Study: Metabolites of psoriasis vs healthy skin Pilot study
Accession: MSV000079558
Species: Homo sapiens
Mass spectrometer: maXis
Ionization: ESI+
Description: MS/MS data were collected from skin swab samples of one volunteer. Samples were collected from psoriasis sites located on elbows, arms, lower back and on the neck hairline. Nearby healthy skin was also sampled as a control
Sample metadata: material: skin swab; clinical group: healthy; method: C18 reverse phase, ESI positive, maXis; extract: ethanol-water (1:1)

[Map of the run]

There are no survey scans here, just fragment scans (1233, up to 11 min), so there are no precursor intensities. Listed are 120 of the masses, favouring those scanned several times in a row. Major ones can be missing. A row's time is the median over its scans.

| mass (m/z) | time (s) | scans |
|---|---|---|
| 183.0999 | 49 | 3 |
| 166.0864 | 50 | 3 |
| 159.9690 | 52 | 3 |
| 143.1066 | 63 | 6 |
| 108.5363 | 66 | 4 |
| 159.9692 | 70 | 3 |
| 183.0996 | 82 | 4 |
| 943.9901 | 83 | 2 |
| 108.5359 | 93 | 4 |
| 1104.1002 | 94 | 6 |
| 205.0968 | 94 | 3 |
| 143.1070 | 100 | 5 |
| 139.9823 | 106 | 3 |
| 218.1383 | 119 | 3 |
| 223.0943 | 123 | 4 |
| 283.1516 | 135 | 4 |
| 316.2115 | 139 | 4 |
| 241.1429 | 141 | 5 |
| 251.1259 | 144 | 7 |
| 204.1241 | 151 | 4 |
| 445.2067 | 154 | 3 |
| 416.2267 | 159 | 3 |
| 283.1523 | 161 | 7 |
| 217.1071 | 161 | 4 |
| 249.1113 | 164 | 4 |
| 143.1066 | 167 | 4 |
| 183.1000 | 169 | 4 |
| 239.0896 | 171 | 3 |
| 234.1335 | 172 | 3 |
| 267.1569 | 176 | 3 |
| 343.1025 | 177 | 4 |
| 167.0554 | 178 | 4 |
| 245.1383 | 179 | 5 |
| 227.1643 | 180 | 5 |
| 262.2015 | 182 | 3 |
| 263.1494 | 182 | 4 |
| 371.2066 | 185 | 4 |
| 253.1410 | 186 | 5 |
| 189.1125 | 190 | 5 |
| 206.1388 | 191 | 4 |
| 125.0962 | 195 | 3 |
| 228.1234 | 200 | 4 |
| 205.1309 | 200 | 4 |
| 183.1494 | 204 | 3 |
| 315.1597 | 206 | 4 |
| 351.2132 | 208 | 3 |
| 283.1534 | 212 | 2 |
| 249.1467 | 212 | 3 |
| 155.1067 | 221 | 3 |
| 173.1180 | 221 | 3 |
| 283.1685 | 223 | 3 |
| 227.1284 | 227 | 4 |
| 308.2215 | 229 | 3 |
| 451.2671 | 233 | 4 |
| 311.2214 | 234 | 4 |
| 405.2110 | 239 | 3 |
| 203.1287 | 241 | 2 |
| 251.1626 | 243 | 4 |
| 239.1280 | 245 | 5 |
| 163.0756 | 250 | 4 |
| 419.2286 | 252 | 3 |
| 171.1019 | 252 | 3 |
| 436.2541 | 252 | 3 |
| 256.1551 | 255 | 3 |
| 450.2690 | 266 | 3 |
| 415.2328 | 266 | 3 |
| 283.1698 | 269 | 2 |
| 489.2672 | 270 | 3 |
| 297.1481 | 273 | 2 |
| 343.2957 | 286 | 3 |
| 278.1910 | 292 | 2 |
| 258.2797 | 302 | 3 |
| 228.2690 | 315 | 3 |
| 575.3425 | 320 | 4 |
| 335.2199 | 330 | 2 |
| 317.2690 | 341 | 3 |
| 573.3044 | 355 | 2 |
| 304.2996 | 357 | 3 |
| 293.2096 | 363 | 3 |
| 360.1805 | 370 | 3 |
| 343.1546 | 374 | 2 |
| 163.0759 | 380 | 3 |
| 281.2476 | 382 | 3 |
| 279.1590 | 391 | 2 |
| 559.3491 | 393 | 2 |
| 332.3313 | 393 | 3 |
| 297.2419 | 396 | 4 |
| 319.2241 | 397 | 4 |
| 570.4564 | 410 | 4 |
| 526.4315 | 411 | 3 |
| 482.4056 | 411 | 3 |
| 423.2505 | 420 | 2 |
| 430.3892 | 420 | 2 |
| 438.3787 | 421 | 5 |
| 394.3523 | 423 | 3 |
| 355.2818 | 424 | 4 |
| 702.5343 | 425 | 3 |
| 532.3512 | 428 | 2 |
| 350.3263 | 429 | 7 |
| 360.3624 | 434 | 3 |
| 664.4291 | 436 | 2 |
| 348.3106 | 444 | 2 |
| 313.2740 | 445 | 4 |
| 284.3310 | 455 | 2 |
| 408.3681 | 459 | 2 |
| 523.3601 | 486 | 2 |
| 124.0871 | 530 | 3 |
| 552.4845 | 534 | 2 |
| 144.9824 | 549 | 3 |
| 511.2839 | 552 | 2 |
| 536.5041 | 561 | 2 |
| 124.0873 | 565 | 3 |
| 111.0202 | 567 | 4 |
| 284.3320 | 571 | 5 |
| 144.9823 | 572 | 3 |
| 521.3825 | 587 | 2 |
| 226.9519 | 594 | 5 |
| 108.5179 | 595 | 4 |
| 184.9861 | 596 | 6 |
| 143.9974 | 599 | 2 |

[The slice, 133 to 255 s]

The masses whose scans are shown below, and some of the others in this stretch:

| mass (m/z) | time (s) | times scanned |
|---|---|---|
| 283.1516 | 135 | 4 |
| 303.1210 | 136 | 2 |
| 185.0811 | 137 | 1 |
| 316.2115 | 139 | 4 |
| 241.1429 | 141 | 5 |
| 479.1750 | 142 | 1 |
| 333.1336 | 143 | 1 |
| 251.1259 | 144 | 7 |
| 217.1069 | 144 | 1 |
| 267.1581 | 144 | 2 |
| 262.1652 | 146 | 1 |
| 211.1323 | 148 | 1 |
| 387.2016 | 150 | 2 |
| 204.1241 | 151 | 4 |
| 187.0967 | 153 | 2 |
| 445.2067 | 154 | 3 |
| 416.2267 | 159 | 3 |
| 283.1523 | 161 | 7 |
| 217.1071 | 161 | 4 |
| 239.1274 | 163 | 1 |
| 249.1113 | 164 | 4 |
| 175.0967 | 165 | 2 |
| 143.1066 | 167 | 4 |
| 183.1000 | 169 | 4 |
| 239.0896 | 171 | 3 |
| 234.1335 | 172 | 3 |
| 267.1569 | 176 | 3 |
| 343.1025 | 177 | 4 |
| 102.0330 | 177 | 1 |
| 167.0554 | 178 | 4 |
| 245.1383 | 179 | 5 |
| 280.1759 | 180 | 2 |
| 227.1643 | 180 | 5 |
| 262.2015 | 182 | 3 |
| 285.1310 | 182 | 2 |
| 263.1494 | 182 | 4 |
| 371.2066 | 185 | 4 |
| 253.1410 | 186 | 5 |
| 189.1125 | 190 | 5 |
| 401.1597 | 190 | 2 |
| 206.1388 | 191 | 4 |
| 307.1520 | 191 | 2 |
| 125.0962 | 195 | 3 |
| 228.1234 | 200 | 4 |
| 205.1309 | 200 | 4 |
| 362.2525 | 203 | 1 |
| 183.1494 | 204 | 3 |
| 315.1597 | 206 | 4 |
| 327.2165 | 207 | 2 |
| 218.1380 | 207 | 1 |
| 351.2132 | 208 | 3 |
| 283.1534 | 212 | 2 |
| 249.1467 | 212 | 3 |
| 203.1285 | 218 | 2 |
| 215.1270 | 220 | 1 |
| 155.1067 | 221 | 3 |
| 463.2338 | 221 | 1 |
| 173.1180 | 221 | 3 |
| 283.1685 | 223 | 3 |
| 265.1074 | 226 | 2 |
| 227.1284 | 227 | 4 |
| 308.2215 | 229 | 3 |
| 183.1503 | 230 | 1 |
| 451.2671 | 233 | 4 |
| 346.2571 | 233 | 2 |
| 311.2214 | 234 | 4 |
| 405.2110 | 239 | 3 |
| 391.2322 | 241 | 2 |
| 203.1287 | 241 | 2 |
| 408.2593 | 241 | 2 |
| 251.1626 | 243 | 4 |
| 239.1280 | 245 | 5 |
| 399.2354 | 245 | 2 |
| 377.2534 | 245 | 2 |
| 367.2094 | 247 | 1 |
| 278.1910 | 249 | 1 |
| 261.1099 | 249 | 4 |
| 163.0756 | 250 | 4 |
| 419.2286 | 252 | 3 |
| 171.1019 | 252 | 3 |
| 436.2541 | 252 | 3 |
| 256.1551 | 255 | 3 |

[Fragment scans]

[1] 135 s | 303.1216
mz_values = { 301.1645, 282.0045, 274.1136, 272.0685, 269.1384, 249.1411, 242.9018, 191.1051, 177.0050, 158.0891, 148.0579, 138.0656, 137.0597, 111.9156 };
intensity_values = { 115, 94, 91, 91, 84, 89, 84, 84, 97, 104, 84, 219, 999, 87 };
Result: Ion formula probably C17H19O5+. A better scan would help confirm this. Estimated probability 0.87.
Assigned peaks:
137.0597 = C8H9O2+

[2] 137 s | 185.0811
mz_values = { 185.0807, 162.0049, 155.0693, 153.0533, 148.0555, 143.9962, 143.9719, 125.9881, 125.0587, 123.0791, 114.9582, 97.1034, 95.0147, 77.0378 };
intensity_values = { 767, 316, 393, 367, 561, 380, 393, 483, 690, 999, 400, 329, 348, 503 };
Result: The ion is C9H13O4+. A better scan would help confirm this.

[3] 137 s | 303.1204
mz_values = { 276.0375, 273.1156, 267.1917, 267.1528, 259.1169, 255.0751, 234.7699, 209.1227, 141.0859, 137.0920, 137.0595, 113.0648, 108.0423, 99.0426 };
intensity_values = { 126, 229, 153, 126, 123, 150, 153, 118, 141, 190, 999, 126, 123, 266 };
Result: Ion formula probably C15H20NaO5+. Much of the strong signal is not assigned to this ion.

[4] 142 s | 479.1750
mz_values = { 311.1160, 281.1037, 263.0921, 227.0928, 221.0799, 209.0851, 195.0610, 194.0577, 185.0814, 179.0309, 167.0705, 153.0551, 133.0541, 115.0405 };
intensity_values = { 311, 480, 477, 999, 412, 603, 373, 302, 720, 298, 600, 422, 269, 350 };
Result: Ion formula probably C20H31O13+.

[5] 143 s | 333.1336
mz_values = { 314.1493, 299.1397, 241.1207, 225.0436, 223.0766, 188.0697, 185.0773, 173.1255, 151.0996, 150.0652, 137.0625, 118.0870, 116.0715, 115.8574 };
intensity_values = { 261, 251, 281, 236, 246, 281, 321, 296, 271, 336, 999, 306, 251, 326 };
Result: Ion formula probably C18H21O6+. A better scan would help confirm this. Much of the strong signal is not assigned to this ion.

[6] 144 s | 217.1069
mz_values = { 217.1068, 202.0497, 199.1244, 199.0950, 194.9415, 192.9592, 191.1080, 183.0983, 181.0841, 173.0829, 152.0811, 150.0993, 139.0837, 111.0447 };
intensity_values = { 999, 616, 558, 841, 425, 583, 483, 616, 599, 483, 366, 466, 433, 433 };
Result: Ion formula probably C10H17O5+. A better scan would help confirm this. Much of the strong signal is not assigned to this ion.

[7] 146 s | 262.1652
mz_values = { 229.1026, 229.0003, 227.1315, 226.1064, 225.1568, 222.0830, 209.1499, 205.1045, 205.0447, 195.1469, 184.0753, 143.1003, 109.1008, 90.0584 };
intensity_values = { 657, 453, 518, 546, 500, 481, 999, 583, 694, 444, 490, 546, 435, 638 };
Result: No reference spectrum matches. No confident formula. Small ions: 109.1008 C8H13+.

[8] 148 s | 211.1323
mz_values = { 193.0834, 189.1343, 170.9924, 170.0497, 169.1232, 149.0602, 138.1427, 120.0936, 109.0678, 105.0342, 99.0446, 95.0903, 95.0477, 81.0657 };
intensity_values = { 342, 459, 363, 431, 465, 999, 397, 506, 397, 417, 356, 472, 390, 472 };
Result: The ion is C12H19O3+. A better scan would help confirm this. Much of the strong signal is not assigned to this ion.

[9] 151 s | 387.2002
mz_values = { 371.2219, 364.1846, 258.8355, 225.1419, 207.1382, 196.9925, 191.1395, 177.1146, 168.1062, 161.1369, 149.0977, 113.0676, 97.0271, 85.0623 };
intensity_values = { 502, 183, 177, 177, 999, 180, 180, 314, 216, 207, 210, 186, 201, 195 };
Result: Ion formula probably C19H31O8+. A better scan would help confirm this. Much of the strong signal is not assigned to this ion.

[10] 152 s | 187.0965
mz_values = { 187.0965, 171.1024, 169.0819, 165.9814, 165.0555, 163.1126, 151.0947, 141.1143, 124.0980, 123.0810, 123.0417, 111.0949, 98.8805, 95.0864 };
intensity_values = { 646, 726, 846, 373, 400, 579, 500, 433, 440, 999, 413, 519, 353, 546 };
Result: Ion formula probably C9H15O4+. Much of the strong signal is not assigned to this ion.

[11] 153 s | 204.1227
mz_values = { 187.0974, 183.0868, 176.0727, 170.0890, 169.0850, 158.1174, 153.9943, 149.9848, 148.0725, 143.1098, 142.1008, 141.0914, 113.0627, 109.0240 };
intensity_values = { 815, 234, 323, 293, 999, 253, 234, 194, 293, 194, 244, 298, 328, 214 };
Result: Ion formula probably C9H18NO4+.

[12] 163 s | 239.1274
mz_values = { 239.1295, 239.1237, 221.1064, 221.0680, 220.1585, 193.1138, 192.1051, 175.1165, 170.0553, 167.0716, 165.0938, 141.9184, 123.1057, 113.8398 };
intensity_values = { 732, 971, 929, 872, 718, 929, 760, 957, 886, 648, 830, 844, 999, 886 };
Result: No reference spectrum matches. No confident formula. Small ions: 170.0553 C6H8N3O3+.

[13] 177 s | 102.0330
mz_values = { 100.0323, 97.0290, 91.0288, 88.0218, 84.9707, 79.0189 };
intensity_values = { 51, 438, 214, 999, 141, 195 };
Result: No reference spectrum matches. No confident formula.

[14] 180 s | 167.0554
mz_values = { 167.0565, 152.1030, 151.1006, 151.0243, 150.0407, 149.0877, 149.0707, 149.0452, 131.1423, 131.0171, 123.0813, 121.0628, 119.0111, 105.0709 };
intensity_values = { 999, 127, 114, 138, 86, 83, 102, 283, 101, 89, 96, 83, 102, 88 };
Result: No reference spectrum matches. No confident formula. Precursor loses H2O to 149.0452.

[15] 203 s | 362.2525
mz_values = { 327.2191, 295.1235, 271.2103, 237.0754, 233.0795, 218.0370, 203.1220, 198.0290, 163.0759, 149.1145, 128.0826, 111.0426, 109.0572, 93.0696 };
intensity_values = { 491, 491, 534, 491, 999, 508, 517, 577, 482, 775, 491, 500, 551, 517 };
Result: Ion formula probably C18H36NO6+. A better scan would help confirm this. Much of the strong signal is not assigned to this ion.

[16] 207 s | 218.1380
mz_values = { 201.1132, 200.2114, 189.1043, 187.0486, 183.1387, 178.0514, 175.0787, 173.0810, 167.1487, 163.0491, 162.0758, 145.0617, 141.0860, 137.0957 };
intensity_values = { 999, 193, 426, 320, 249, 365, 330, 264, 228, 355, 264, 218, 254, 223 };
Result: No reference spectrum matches. No confident formula. Precursor loses C2H7N to 173.0810, C4H8 to 162.0758.

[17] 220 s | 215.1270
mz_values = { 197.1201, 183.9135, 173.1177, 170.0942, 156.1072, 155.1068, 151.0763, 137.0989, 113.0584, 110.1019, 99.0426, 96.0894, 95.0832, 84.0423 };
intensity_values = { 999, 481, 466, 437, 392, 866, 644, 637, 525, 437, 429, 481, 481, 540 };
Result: Ion formula probably C11H19O4+. A better scan would help confirm this. Much of the strong signal is not assigned to this ion.

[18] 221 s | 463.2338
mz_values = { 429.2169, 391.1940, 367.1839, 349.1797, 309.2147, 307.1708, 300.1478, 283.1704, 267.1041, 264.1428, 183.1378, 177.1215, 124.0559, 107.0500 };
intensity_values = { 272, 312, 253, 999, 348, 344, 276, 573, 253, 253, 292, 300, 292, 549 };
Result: The ion is C25H35O8+. A better scan would help confirm this. Much of the strong signal is not assigned to this ion.

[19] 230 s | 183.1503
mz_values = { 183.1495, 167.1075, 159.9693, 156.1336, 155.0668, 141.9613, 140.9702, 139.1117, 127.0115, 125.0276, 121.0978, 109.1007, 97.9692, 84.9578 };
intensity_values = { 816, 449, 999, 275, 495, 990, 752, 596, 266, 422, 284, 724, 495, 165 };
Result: Ion formula probably C10H19N2O+. A better scan would help confirm this. Much of the strong signal is not assigned to this ion.

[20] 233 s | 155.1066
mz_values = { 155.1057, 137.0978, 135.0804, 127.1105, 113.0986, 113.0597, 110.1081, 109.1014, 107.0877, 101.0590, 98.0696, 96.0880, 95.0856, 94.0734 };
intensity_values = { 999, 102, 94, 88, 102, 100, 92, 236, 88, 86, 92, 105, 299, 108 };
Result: The ion is C9H15O2+.

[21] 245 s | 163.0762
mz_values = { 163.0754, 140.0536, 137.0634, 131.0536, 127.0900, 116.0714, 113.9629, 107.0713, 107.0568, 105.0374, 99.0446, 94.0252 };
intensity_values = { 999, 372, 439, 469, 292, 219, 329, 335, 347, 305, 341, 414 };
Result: Ion formula probably C10H11O2+. A better scan would help confirm this. Much of the strong signal is not assigned to this ion.

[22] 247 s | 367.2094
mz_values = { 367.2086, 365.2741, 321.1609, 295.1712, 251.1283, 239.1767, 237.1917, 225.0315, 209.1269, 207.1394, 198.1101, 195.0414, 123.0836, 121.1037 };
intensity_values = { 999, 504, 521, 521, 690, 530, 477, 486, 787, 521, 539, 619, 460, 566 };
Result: Ion formula probably C18H32NaO6+. The call may need more than this one scan. Much of the strong signal is not assigned to this ion.

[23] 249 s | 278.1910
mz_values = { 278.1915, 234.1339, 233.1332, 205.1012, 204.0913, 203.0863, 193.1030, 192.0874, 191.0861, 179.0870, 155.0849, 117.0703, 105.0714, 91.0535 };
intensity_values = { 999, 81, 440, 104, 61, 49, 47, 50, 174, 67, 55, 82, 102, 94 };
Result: The ion is C20H24N+. Estimated probability 0.92. Class: Dibenzocycloheptenes. A better scan would help confirm this.
Assigned peaks:
91.0535 = C7H7+
117.0703 = C9H9+
155.0849 = C12H11+
191.0861 = C15H11+ (loss of C5H13N)
205.1012 = C16H13+ (loss of C4H11N)
233.1332 = C18H17+ (loss of C2H7N)
278.1915 = C20H24N+ (precursor)

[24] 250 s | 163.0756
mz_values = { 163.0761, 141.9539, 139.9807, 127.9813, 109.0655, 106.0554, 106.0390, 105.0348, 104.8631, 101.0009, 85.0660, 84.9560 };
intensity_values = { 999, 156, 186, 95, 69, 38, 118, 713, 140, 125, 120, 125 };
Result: Ion formula probably C10H11O2+.

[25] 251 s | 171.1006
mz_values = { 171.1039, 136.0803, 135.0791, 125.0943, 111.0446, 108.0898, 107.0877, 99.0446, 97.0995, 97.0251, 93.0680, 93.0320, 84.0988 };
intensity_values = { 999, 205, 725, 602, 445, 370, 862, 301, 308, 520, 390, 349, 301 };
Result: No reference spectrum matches. No confident formula. Precursor loses 2 H2O to 135.0791, CH2O2 to 125.0943, C2H2O3 to 97.0995. Small ions: 111.0446 C6H7O2+, 99.0446 C5H7O2+.

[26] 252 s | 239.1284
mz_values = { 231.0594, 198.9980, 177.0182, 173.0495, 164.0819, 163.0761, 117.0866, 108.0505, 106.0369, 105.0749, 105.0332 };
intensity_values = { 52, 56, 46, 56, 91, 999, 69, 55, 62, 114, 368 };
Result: Likely formula C13H18O4 ([M+H]+, ion C13H19O4+). Estimated probability 0.93. Class: Benzene and substituted derivatives. A better scan would help confirm this.
Assigned peaks:
105.0332 = C7H5O+
163.0761 = C10H11O2+ (loss of C3H8O2)
Possible structures for C13H18O4 [M+H]+ (probability):
0.17 1-(2-hydroxypropoxy)propan-2-yl benzoate, CC(O)COCC(C)OC(=O)c1ccccc1
0.08 1-(1-hydroxypropan-2-yloxy)propan-2-yl benzoate, CC(CO)OCC(C)OC(=O)c1ccccc1
0.08 2-(2-hydroxypropoxy)propyl benzoate, CC(O)COC(C)COC(=O)c1ccccc1
0.05 3-(3-hydroxypropoxy)propyl benzoate, O=C(OCCCOCCCO)c1ccccc1
0.04 2-(1-hydroxypropan-2-yloxy)propyl benzoate, CC(CO)OC(C)COC(=O)c1ccccc1
0.58 other

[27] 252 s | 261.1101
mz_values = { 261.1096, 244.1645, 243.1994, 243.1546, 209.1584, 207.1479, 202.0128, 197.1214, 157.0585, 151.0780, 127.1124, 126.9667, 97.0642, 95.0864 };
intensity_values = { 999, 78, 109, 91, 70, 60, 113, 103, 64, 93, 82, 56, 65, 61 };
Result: Ion formula probably C13H18NaO4+. A better scan would help confirm this.

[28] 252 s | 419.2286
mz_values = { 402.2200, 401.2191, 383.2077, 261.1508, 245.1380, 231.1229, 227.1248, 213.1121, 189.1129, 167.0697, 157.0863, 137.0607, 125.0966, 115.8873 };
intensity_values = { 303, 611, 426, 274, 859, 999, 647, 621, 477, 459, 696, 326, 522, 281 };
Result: Ion formula probably C20H35O9+. A better scan would help confirm this.

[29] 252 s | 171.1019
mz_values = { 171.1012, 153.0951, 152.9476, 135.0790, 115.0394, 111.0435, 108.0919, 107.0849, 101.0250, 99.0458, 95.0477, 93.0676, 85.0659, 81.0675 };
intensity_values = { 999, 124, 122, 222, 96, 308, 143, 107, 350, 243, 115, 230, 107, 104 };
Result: The ion is C9H15O3+. A better scan would help confirm this.

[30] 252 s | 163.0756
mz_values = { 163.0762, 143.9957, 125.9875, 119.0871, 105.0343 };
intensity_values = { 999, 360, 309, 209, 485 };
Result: The ion is C10H11O2+. A better scan would help confirm this.

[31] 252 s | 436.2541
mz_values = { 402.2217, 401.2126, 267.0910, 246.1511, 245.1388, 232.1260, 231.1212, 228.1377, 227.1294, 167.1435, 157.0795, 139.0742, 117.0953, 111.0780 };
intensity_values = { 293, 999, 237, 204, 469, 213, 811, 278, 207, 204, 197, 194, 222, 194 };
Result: The ion is C20H38NO9+. A better scan would help confirm this.

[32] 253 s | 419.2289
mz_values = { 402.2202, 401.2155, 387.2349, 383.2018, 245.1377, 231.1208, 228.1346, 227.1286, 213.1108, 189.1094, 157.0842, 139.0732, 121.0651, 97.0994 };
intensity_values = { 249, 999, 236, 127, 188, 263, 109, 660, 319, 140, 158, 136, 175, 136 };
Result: Ion formula probably C20H35O9+. A better scan would help confirm this.

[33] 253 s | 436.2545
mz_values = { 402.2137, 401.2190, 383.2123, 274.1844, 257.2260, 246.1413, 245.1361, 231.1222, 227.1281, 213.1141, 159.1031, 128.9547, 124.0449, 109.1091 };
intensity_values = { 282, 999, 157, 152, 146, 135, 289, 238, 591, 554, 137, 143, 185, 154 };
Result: The ion is C20H38NO9+. A better scan would help confirm this.

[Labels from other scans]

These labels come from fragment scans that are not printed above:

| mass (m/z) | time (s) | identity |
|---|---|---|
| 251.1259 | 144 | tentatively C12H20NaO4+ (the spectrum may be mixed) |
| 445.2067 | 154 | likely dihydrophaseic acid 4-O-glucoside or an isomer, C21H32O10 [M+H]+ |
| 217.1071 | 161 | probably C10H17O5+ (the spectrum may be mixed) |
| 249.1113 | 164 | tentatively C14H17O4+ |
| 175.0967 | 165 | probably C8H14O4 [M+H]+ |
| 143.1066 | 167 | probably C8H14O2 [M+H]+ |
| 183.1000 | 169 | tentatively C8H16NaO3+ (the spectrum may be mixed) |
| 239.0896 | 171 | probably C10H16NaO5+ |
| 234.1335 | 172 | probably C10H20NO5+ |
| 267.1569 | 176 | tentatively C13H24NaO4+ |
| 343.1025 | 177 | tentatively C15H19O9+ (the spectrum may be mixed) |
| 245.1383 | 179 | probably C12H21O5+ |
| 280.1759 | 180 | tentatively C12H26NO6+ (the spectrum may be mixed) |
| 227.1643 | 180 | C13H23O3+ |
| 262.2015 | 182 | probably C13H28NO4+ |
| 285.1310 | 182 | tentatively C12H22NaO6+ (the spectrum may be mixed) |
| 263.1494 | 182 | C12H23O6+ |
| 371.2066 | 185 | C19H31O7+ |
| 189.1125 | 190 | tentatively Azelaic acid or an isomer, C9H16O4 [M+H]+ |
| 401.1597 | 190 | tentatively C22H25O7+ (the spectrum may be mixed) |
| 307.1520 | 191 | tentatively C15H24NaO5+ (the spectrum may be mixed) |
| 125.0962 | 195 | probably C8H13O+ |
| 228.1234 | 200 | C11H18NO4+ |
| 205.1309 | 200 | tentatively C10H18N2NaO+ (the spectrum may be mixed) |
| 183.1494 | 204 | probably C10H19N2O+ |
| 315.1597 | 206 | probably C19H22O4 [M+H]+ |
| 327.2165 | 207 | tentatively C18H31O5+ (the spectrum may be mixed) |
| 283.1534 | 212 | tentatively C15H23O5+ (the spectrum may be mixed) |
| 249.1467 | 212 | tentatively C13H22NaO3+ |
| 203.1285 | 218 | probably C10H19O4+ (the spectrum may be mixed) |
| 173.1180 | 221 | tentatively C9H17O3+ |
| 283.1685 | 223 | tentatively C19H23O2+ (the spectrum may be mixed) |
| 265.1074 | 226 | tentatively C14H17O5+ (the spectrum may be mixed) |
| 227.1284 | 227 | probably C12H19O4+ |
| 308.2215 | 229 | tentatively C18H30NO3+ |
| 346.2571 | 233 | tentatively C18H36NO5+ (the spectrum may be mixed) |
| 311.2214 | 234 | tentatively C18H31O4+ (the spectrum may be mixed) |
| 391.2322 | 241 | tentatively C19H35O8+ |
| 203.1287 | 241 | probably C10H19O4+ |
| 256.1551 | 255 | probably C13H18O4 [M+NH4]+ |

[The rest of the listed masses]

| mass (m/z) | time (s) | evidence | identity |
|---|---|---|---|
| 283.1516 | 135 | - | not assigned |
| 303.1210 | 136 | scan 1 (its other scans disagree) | tentatively C17H19O5+ |
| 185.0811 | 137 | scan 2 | probably C9H13O4+ |
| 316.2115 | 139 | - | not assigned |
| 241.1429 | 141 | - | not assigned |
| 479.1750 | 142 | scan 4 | tentatively C20H31O13+ |
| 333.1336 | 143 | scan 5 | tentatively C18H21O6+ (the spectrum may be mixed) |
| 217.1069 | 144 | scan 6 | tentatively C10H17O5+ (the spectrum may be mixed) |
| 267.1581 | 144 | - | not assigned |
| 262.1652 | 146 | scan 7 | not assigned |
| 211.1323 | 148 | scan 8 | probably C12H19O3+ (the spectrum may be mixed) |
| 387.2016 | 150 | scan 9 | tentatively C19H31O8+ (the spectrum may be mixed) |
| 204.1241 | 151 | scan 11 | tentatively C9H18NO4+ |
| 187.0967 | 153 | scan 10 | tentatively C9H15O4+ (the spectrum may be mixed) |
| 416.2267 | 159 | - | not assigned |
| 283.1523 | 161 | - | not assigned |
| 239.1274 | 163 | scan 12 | not assigned |
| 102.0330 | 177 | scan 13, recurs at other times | not assigned (perhaps background, or a peak's tail) |
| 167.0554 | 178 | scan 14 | not assigned |
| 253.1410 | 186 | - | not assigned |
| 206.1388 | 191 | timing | probably [M+NH4]+ of the molecule that gives 189.1125 (tentatively Azelaic acid or an isomer) |
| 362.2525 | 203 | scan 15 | tentatively C18H36NO6+ (the spectrum may be mixed) |
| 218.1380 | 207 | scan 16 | not assigned |
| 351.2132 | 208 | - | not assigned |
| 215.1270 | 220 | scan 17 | tentatively C11H19O4+ (the spectrum may be mixed) |
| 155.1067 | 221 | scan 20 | probably C9H15O2+ |
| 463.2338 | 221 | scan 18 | probably C25H35O8+ (the spectrum may be mixed) |
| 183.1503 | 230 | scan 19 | tentatively C10H19N2O+ (the spectrum may be mixed) |
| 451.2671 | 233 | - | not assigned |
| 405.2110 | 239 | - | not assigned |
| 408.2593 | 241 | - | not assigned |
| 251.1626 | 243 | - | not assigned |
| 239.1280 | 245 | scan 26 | probably C13H18O4 [M+H]+ |
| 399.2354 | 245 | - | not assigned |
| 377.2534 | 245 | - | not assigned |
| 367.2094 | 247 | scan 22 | tentatively C18H32NaO6+ (the spectrum may be mixed) |
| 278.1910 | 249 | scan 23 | probably C20H24N+ |
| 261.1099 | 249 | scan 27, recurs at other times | tentatively C13H18NaO4+ (perhaps background, or a peak's tail) |
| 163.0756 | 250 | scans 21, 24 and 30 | tentatively C10H11O2+ (the spectrum may be mixed) |
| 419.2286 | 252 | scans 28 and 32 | tentatively C20H35O9+ |
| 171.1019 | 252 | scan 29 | probably C9H15O3+ |
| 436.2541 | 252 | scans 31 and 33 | probably C20H38NO9+ |

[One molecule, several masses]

- At 190 s, 2 masses probably come from one molecule, tentatively Azelaic acid or an isomer (C9H16O4): 189.1125 [M+H]+ and 206.1388 [M+NH4]+.